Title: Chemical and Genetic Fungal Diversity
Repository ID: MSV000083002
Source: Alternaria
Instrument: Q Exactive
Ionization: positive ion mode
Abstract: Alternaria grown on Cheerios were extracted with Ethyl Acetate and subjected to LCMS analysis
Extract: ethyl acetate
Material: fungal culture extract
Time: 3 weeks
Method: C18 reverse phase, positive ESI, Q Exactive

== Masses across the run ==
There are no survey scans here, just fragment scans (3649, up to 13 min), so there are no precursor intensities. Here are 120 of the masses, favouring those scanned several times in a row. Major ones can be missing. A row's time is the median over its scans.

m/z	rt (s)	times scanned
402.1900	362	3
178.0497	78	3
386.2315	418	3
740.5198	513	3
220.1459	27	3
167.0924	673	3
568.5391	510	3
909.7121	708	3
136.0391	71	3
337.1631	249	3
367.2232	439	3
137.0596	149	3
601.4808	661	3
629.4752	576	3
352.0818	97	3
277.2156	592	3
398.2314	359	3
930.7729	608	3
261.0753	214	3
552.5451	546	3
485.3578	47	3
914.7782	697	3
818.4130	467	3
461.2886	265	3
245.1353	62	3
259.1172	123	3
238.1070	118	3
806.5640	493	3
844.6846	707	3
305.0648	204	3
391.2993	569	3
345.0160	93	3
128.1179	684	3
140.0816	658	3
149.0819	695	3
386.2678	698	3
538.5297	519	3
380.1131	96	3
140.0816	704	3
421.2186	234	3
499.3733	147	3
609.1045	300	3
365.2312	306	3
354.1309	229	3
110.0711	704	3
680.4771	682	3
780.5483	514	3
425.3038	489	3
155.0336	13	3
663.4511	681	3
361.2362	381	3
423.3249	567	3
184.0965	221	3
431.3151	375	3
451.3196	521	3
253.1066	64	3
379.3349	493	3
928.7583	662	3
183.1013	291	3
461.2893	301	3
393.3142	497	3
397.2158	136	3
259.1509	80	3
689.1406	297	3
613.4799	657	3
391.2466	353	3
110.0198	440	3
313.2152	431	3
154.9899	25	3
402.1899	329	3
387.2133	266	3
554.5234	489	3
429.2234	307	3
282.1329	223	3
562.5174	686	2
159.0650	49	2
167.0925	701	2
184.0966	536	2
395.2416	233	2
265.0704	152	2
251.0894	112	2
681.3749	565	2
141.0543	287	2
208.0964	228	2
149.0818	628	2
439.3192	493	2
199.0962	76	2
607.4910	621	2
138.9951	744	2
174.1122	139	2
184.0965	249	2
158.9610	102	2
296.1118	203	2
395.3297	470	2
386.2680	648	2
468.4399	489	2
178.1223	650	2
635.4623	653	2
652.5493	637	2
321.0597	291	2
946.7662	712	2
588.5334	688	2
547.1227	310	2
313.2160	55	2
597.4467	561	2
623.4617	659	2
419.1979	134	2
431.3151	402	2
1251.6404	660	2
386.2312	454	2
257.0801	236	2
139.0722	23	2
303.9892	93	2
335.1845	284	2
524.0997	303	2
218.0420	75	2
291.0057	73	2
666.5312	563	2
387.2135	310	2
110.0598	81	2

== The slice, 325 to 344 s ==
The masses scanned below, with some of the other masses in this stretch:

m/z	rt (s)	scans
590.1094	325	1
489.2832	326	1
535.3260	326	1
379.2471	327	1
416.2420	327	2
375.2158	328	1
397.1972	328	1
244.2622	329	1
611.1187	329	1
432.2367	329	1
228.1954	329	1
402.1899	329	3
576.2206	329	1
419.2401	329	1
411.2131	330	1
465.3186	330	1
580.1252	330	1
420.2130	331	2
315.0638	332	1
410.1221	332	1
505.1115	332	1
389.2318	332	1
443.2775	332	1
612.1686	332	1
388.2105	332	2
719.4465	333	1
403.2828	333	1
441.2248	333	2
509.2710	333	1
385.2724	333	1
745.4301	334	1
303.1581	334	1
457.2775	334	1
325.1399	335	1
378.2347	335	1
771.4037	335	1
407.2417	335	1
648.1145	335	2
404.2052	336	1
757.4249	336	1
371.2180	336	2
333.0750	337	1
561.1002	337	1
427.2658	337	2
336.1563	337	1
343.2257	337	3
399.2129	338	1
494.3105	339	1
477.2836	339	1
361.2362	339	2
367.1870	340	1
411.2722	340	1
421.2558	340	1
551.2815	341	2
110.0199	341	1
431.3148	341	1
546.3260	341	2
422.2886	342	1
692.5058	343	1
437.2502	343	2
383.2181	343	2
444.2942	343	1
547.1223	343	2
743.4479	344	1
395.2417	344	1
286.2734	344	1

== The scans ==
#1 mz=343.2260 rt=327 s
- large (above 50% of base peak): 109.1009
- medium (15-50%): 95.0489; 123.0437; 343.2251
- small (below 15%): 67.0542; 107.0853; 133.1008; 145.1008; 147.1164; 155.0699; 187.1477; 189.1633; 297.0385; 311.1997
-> Ion formula C22H31O3+; adduct and structure open. Class: Prenol lipids.
Assigned peaks:
  343.2251 precursor
  311.1997 C21H27O2+
  189.1633 C14H21+
  187.1477 C14H19+
  155.0699 C8H11O3+
  147.1164 C11H15+
  145.1008 C11H13+
  133.1008 C10H13+
  123.0437 C7H7O2+
  109.1009 C8H13+
  107.0853 C8H11+
  95.0489 C6H7O+
  67.0542 C5H7+

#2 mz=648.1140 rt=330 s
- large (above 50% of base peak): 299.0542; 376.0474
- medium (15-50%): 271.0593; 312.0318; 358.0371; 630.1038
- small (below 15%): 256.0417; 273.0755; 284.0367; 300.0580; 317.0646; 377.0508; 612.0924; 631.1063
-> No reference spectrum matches. Ranked ion formulas (unconfirmed): C23H26N3O19+ 0.23. Neutral losses: H2O to 630.1038.

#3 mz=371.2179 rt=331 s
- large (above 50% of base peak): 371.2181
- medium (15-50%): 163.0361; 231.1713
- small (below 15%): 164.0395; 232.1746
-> Likely formula C21H32O4 ([M+Na]+, ion C21H32NaO4+).
Structure candidates for C21H32O4 [M+Na]+, most likely first:
  ACTG toxin B, CC(C)=CCC=C(C)C1CCC(C)(O)C1CC1=C(O)CCC(O)C1=O: 0.06
  CC(C)=CCCC(C)C1(O)CCC2(C)OC3=C(CC21)C(=O)C(O)CC3: 0.06
  Tricycloalternarene I, CC(C)=CCCC(C)(O)C1CCC2(C)OC3=C(CC12)C(=O)C(O)CC3: 0.04
  not listed: 0.84
Assigned peaks:
  371.2181 precursor
  231.1713 C14H24NaO+
  163.0361 C7H8NaO3+

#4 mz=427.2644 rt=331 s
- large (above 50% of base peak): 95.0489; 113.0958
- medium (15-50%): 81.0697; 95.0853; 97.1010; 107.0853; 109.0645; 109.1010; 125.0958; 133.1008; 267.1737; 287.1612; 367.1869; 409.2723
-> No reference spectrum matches. Formula: undetermined. Small ions: 133.1008 C10H13+, 125.0958 C8H13O+, 113.0958 C7H13O+, 109.1010 C8H13+, 109.0645 C7H9O+, 107.0853 C8H11+, 97.1010 C7H13+, 95.0853 C7H11+, 95.0489 C6H7O+, 81.0697 C6H9+.

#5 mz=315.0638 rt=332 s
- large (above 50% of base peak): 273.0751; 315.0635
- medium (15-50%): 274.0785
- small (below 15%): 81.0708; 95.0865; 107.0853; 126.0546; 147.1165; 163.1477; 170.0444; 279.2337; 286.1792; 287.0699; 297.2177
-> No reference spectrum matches. Formula: undetermined. Small ions: 170.0444 C7H8NO4+.

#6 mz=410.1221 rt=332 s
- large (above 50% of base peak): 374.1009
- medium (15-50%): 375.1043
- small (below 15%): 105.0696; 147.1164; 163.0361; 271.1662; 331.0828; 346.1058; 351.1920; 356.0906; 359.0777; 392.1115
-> Likely formula C22H19NO7 ([M+H]+, ion C22H20NO7+).
Assigned peaks:
  392.1115 C22H18NO6+
  374.1009 C22H16NO5+
  356.0906 C22H14NO4+

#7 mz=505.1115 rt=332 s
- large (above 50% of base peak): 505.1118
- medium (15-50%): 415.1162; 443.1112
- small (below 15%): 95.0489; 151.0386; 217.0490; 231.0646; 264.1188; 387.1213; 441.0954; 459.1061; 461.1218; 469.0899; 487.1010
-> Ion formula C27H21O10+; adduct and structure open.
Assigned peaks:
  505.1118 precursor
  487.1010 C27H19O9+
  469.0899 C27H17O8+
  461.1218 C26H21O8+
  459.1061 C26H19O8+
  443.1112 C26H19O7+
  441.0954 C26H17O7+
  415.1162 C25H19O6+
  387.1213 C24H19O5+
  231.0646 C13H11O4+
  217.0490 C12H9O4+
  151.0386 C8H7O3+
  95.0489 C6H7O+

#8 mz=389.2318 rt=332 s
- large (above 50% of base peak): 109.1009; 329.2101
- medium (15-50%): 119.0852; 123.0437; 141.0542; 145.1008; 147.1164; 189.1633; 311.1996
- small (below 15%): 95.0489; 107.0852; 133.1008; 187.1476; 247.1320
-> Likely formula C23H32O5 ([M+H]+, ion C23H33O5+).
Structure candidates for C23H32O5 [M+H]+, most likely first:
  Tricycloalternarene b, CC(=O)OCC(C)=CCCC(C)C1=CCC2(C)OC3=C(CC12)C(=O)C(O)CC3: 0.11
  CC(=O)OC(C)(C)C=CCC(C)C1=CCC2(C)OC3=C(CC12)C(=O)C(O)CC3 (in silico): 0.04
  CC(=O)OCC(C)=CCCC(C)C1=CCC2(C)OC3=C(CC12)C(=O)CCC3O (in silico): 0.04
  not listed: 0.81
Assigned peaks:
  329.2101 C21H29O3+
  311.1996 C21H27O2+
  247.1320 C15H19O3+
  189.1633 C14H21+
  187.1476 C14H19+
  147.1164 C11H15+
  145.1008 C11H13+
  141.0542 C7H9O3+
  133.1008 C10H13+
  123.0437 C7H7O2+
  119.0852 C9H11+
  109.1009 C8H13+
  107.0852 C8H11+
  95.0489 C6H7O+

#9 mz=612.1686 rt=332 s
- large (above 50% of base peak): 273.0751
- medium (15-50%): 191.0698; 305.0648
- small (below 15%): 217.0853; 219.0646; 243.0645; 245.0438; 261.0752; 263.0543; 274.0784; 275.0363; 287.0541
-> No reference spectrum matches. Formula: undetermined.

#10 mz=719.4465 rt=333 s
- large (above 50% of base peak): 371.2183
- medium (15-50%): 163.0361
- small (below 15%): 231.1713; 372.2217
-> Comes out with scan 3, and together they fit one molecule, C21H32O4, as [M+Na]+ there and [2M+Na]+ here. So this ion is probably C42H64NaO8+.
Assigned peaks:
  371.2183 C21H32NaO4+
  231.1713 C14H24NaO+
  163.0361 C7H8NaO3+

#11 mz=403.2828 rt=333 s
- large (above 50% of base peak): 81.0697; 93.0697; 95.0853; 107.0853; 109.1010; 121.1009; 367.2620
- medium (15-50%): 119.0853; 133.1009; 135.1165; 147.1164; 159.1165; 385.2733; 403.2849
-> [M+H]+ of C25H38O4; best candidate, uncertain: terpestacin, CC1=CCC2(C)C(=O)C(O)=C(C(C)CO)C2CC=C(C)C(O)CCC(C)=CCC1.
Structure candidates for C25H38O4 [M+H]+, most likely first:
  terpestacin, CC1=CCC2(C)C(=O)C(O)=C(C(C)CO)C2CC=C(C)C(O)CCC(C)=CCC1: 0.51
  not listed: 0.49
Assigned peaks:
  403.2849 precursor
  385.2733 C25H37O3+
  367.2620 C25H35O2+
  159.1165 C12H15+
  147.1164 C11H15+
  135.1165 C10H15+
  133.1009 C10H13+
  119.0853 C9H11+
  109.1010 C8H13+
  107.0853 C8H11+
  95.0853 C7H11+
  93.0697 C7H9+
  81.0697 C6H9+

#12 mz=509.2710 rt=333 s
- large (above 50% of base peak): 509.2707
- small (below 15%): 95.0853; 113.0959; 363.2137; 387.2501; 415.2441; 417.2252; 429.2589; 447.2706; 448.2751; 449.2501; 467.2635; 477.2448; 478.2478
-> Best ion formula, uncertain: C25H42NaO9+.
Assigned peaks:
  509.2707 precursor
  477.2448 C24H38NaO8+
  467.2635 C25H39O8+
  449.2501 C23H38NaO7+
  447.2706 C24H40NaO6+
  429.2589 C24H38NaO5+
  415.2441 C23H36NaO5+
  387.2501 C22H36NaO4+
  363.2137 C19H32NaO5+
  113.0959 C7H13O+
  95.0853 C7H11+

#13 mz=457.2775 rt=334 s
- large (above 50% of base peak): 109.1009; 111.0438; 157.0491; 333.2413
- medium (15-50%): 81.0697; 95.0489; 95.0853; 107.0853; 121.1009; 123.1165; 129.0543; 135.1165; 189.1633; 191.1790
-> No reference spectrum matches. Formula: undetermined. Small ions: 157.0491 C7H9O4+, 135.1165 C10H15+, 129.0543 C6H9O3+, 123.1165 C9H15+, 111.0438 C6H7O2+, 109.1009 C8H13+, 107.0853 C8H11+, 95.0853 C7H11+, 95.0489 C6H7O+, 81.0697 C6H9+.

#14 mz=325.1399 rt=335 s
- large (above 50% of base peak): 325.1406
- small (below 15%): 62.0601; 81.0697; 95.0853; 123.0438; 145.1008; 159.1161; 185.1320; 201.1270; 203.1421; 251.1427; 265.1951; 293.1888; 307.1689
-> Likely formula C18H22O4 ([M+Na]+, ion C18H22NaO4+). Another ion of the same compound would help confirm this.
Assigned peaks:
  325.1406 precursor
  251.1427 C18H19O+
  203.1421 C14H19O+
  201.1270 C14H17O+
  185.1320 C14H17+
  159.1161 C12H15+
  145.1008 C11H13+
  123.0438 C7H7O2+
  95.0853 C7H11+
  81.0697 C6H9+

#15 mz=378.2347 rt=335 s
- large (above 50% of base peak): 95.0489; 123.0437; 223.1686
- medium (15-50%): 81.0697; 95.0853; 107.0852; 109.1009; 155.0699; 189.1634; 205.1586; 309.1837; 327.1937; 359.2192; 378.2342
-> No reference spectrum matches. Formula: undetermined. Small ions: 155.0699 C8H11O3+, 123.0437 C7H7O2+, 109.1009 C8H13+, 107.0852 C8H11+, 95.0853 C7H11+, 95.0489 C6H7O+, 81.0697 C6H9+.

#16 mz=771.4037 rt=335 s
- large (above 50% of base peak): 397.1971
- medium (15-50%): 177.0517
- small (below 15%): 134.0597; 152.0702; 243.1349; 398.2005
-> Best ion formula, uncertain: C44H60NaO10+.
Assigned peaks:
  397.1971 C22H30NaO5+
  243.1349 C14H20NaO2+
  177.0517 C8H10NaO3+

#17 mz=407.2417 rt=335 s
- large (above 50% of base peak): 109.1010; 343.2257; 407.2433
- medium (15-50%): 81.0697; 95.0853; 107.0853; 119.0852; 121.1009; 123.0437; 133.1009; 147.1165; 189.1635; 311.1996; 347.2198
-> Likely formula C23H34O6 ([M+H]+, ion C23H35O6+).
Assigned peaks:
  407.2433 precursor
  347.2198 C21H31O4+
  343.2257 C22H31O3+
  311.1996 C21H27O2+
  189.1635 C14H21+
  147.1165 C11H15+
  133.1009 C10H13+
  123.0437 C7H7O2+
  119.0852 C9H11+
  109.1010 C8H13+
  107.0853 C8H11+
  95.0853 C7H11+
  81.0697 C6H9+

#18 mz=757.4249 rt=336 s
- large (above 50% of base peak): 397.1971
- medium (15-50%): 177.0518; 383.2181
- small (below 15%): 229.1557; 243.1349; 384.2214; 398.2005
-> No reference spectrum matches. Ranked ion formulas (unconfirmed): C37H67NaO12P+ 0.15.

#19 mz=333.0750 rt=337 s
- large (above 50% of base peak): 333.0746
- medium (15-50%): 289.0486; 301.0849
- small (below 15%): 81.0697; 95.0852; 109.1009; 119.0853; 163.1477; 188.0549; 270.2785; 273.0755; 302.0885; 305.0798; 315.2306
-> Likely formula C20H12O5 ([M+H]+, ion C20H13O5+).

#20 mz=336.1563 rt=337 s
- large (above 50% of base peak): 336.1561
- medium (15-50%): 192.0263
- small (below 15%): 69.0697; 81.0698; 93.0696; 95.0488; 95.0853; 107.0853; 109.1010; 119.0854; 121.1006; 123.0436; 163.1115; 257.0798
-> Best ion formula, uncertain: C19H23NNaO3+. Another ion of the same compound would help confirm this.

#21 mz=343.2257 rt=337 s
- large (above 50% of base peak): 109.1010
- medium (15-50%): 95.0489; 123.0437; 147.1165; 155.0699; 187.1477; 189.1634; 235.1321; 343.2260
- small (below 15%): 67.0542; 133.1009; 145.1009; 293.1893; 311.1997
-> Ion formula C22H31O3+; adduct and structure open.
Assigned peaks:
  343.2260 precursor
  311.1997 C21H27O2+
  293.1893 C21H25O+
  235.1321 C14H19O3+
  189.1634 C14H21+
  187.1477 C14H19+
  155.0699 C8H11O3+
  147.1165 C11H15+
  145.1009 C11H13+
  133.1009 C10H13+
  123.0437 C7H7O2+
  109.1010 C8H13+
  95.0489 C6H7O+
  67.0542 C5H7+

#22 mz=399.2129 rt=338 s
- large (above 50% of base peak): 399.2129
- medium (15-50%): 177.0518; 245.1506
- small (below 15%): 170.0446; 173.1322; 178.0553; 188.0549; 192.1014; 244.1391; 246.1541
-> Likely formula C22H32O5 ([M+Na]+, ion C22H32NaO5+).
Assigned peaks:
  399.2129 precursor
  245.1506 C14H22NaO2+
  177.0518 C8H10NaO3+

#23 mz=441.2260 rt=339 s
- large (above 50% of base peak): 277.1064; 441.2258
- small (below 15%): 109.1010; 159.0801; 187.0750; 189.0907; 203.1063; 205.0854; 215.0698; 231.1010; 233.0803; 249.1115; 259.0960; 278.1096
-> Ion formula C26H33O6+; adduct and structure open.
Assigned peaks:
  441.2258 precursor
  277.1064 C15H17O5+
  259.0960 C15H15O4+
  249.1115 C14H17O4+
  233.0803 C13H13O4+
  231.1010 C14H15O3+
  215.0698 C13H11O3+
  205.0854 C12H13O3+
  203.1063 C13H15O2+
  187.0750 C12H11O2+
  159.0801 C11H11O+

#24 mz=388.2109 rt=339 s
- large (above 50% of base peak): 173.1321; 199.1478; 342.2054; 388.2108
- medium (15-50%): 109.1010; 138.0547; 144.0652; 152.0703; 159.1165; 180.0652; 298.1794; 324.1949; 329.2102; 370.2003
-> Ion formula C22H30NO5+; adduct and structure open.
Assigned peaks:
  388.2108 precursor
  370.2003 C22H28NO4+
  342.2054 C21H28NO3+
  329.2102 C21H29O3+
  324.1949 C21H26NO2+
  298.1794 C19H24NO2+
  199.1478 C15H19+
  180.0652 C9H10NO3+
  173.1321 C13H17+
  159.1165 C12H15+
  152.0703 C8H10NO2+
  144.0652 C6H10NO3+
  138.0547 C7H8NO2+
  109.1010 C8H13+

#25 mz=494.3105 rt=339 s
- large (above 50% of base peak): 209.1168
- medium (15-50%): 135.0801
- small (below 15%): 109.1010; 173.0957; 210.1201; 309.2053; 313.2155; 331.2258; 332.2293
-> [M+NH4]+ of C27H40O7, probably CCCCOCCOCC(O)COc1ccc(C(C)(C)c2ccc(OCC(O)CO)cc2)cc1. Class: Benzene and substituted derivatives.
Structure candidates for C27H40O7 [M+NH4]+, most likely first:
  CCCCOCCOCC(O)COc1ccc(C(C)(C)c2ccc(OCC(O)CO)cc2)cc1: 0.78
  not listed: 0.22
Assigned peaks:
  331.2258 C21H31O3+
  209.1168 C12H17O3+ (piece *C(C)(C)c1ccc(OCC(O)CO)cc1)
  173.0957 C12H13O+
  135.0801 C9H11O+

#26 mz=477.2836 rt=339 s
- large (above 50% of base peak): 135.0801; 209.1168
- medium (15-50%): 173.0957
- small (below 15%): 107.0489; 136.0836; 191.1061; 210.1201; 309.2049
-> Appears at about the same time as scan 25, and together they fit one molecule, C27H40O7, as [M+NH4]+ there and [M+H]+ here. [M+H]+ of C27H40O7, probably CCCCOCCOCC(O)COc1ccc(C(C)(C)c2ccc(OCC(O)CO)cc2)cc1.
Structure candidates for C27H40O7 [M+H]+, most likely first:
  CCCCOCCOCC(O)COc1ccc(C(C)(C)c2ccc(OCC(O)CO)cc2)cc1: 0.74
  not listed: 0.26
Assigned peaks:
  209.1168 C12H17O3+ (piece *C(C)(C)c1ccc(OCC(O)CO)cc1)
  173.0957 C12H13O+
  135.0801 C9H11O+

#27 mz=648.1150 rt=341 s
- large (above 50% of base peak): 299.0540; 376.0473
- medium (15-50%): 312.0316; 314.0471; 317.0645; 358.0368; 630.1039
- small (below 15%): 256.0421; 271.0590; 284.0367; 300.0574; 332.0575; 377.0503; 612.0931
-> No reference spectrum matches. Ranked ion formulas (unconfirmed): C32H26NO12S+ 0.76. Under C32H26NO12S+: peaks explained: 630.1039 C32H24NO11S+, 612.0931 C32H22NO10S+, 376.0473 C17H14NO7S+, 358.0368 C17H12NO6S+, 332.0575 C16H14NO5S+, 317.0645 C16H13O7+, 314.0471 C16H12NO4S+, 312.0316 C16H10NO4S+, 299.0540 C16H11O6+, 284.0367 C15H10NO3S+, 271.0590 C15H11O5+, 256.0421 C14H10NO2S+. Neutral losses: H2O to 630.1039.

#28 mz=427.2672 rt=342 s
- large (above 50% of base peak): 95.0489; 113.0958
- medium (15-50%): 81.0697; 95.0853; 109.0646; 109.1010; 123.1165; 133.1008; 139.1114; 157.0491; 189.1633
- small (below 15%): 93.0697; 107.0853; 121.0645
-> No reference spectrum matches. Ranked ion formulas (unconfirmed): C23H39O7+ 0.75. Under C23H39O7+: assigned ions: 189.1633 C14H21+, 157.0491 C7H9O4+, 139.1114 C9H15O+, 133.1008 C10H13+, 123.1165 C9H15+, 121.0645 C8H9O+, 113.0958 C7H13O+, 109.1010 C8H13+, 109.0646 C7H9O+, 107.0853 C8H11+, 95.0853 C7H11+, 95.0489 C6H7O+, 93.0697 C7H9+, 81.0697 C6H9+.

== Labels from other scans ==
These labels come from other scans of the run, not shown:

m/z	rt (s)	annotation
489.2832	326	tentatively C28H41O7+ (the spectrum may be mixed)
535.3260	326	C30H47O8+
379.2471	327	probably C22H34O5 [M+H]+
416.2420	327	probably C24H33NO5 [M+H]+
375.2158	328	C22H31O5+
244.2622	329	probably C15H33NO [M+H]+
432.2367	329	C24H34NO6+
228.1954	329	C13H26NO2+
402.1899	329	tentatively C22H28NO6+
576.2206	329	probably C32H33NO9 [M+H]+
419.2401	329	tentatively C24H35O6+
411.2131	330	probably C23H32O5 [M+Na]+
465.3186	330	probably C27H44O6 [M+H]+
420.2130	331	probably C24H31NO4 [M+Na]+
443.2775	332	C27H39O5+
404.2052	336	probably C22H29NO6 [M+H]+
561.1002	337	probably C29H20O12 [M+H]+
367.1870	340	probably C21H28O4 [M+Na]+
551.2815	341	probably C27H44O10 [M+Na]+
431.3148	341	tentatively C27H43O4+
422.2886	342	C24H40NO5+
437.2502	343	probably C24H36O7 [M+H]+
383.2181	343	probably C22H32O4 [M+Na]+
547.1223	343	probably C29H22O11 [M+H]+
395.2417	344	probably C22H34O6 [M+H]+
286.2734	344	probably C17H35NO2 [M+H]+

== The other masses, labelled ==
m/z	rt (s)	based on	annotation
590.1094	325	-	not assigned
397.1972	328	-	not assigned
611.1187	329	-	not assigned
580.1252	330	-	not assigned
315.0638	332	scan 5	not assigned
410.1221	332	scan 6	probably C22H19NO7 [M+H]+
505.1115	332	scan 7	C27H21O10+
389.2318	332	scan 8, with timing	probably [M+H-H2O]+ of the molecule that gives 407.2417 (C23H34O6)
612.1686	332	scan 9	not assigned
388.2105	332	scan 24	C22H30NO5+
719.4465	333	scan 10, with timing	probably [2M+Na]+ of the molecule that gives 371.2180 (C21H32O4)
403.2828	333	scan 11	tentatively terpestacin, C25H38O4 [M+H]+
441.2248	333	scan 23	C26H33O6+
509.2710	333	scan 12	tentatively C25H42NaO9+
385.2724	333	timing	probably [M+H-H2O]+ of the molecule that gives 403.2828 (tentatively terpestacin)
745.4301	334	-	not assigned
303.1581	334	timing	probably [M+H]+ of the molecule that gives 325.1399 (C18H22O4)
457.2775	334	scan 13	not assigned
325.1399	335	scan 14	probably C18H22O4 [M+Na]+
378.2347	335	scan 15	not assigned
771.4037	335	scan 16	tentatively C44H60NaO10+
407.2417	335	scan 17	probably C23H34O6 [M+H]+
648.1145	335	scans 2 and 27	not assigned
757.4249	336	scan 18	not assigned
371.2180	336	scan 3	probably C21H32O4 [M+Na]+
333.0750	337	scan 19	probably C20H12O5 [M+H]+
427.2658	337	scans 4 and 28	not assigned
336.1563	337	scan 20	tentatively C19H23NNaO3+
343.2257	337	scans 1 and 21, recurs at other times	C22H31O3+ (perhaps background, or a peak's tail)
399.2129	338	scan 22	probably C22H32O5 [M+Na]+
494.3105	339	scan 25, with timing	probably [M+NH4]+ of the molecule that gives 477.2836 (C27H40O7), usually a lab contaminant
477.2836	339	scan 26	likely CCCCOCCOCC(O)COc1ccc(C(C)(C)c2ccc(OCC(O)CO)cc2)cc1, C27H40O7 [M+H]+, usually a lab contaminant
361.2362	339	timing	probably [M+H]+ of the molecule that gives 383.2181 (C22H32O4)
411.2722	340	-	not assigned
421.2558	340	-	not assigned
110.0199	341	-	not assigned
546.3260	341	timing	probably [M+NH4]+ of the molecule that gives 551.2815 (C27H44O10)
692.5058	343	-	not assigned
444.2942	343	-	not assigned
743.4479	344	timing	probably [2M+Na]+ of the molecule that gives 383.2181 (C22H32O4)

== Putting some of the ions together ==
- At 333 s, 2 masses probably come from one molecule, tentatively terpestacin (C25H38O4): 403.2828 [M+H]+ and 385.2724 [M+H-H2O]+.
- At 335 s, 2 masses probably come from one molecule, C18H22O4: 325.1399 [M+Na]+ and 303.1581 [M+H]+.
- At 335 s, 2 masses probably come from one molecule, C23H34O6: 407.2417 [M+H]+ and 389.2318 [M+H-H2O]+.
- At 336 s, 2 masses probably come from one molecule, C21H32O4: 371.2180 [M+Na]+ and 719.4465 [2M+Na]+.
- At 339 s, 2 masses probably come from one molecule, likely CCCCOCCOCC(O)COc1ccc(C(C)(C)c2ccc(OCC(O)CO)cc2)cc1 (C27H40O7), usually a lab contaminant: 477.2836 [M+H]+ and 494.3105 [M+NH4]+.
- At 341 s, 2 masses probably come from one molecule, C27H44O10: 551.2815 [M+Na]+ and 546.3260 [M+NH4]+.
- At 343 s, 3 masses probably come from one molecule, C22H32O4: 383.2181 [M+Na]+, 361.2362 [M+H]+ and 743.4479 [2M+Na]+.